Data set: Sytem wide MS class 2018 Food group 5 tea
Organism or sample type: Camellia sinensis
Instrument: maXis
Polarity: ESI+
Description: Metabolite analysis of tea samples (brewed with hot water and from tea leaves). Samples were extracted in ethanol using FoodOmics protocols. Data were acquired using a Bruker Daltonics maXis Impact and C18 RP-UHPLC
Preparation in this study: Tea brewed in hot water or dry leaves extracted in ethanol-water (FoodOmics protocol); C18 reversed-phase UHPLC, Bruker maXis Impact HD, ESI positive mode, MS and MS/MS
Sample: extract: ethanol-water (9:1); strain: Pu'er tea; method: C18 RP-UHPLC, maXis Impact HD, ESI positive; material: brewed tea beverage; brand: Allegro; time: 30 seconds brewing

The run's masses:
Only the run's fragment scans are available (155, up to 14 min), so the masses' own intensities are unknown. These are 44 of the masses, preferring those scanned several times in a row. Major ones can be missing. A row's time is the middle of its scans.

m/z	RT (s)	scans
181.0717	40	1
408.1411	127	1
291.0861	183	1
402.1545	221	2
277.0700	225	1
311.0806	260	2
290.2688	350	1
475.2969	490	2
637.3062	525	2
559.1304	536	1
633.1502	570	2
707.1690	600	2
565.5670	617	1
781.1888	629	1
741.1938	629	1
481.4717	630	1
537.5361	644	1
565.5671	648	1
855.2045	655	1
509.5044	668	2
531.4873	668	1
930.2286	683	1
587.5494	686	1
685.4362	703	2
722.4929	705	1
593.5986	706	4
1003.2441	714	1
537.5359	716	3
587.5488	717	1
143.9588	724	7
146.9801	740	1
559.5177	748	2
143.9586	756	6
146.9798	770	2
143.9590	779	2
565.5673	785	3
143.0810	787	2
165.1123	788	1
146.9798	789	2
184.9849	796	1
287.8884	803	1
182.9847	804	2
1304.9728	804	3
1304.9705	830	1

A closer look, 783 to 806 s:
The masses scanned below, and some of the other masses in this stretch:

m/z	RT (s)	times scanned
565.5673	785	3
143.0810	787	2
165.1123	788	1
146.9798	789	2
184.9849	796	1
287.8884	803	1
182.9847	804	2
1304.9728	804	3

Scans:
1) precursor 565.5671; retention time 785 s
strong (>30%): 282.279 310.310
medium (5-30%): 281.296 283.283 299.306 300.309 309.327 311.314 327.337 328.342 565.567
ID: [M+H]+ of C36H72N2O2; probably N-[2-(hexadecanoylamino)ethyl]octadecanamide, CCCCCCCCCCCCCCCCCC(=O)NCCNC(=O)CCCCCCCCCCCCCCC or a near isomer. Likely class: Fatty Acyls.
Peak assignments:
281.296: C18H37N2+
282.279: C18H36NO+
299.306: C18H39N2O+
309.327: C20H41N2+
310.310: C20H40NO+
327.337: C20H43N2O+
565.567: C36H73N2O2+ precursor

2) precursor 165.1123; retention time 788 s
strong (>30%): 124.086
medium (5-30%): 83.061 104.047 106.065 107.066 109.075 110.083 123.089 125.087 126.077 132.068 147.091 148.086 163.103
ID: Ion formula probably C8H13N4+.
Peak assignments:
83.061: C4H7N2+ (loss of C4H6N2)
106.065: C7H8N+ (loss of CH5N3)
109.075: C6H9N2+ (loss of C2H4N2)
124.086: C6H10N3+ (loss of C2H3N)
148.086: C8H10N3+ (loss of NH3)

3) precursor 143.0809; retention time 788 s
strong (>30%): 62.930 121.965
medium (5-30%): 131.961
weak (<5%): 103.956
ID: Ion formula probably C6H11N2O2+. Some main peaks are unassigned, so the spectrum may be mixed.

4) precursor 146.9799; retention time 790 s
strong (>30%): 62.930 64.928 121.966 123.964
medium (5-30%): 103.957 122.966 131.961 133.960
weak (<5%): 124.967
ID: Likely inorganic or metal-containing ion.

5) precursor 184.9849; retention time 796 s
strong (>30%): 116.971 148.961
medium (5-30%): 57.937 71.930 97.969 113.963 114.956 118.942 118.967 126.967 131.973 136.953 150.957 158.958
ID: Likely inorganic or metal-containing ion.

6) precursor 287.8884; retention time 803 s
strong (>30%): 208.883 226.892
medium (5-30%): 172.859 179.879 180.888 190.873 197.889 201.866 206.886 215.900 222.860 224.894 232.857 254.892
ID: Likely inorganic or metal-containing ion.

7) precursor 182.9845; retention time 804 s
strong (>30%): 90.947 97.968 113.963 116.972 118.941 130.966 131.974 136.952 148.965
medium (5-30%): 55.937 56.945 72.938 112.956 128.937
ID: Likely inorganic or metal-containing ion.

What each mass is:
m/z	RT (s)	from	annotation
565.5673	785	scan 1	likely N-[2-(hexadecanoylamino)ethyl]octadecanamide or an isomer, C36H72N2O2 [M+H]+, usually a lab contaminant
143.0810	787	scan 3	tentatively C6H11N2O2+ (the spectrum may be mixed)
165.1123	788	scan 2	tentatively C8H13N4+
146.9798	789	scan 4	probably an inorganic or metal-containing ion
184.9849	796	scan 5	probably an inorganic or metal-containing ion
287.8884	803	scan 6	probably an inorganic or metal-containing ion
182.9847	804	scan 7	probably an inorganic or metal-containing ion
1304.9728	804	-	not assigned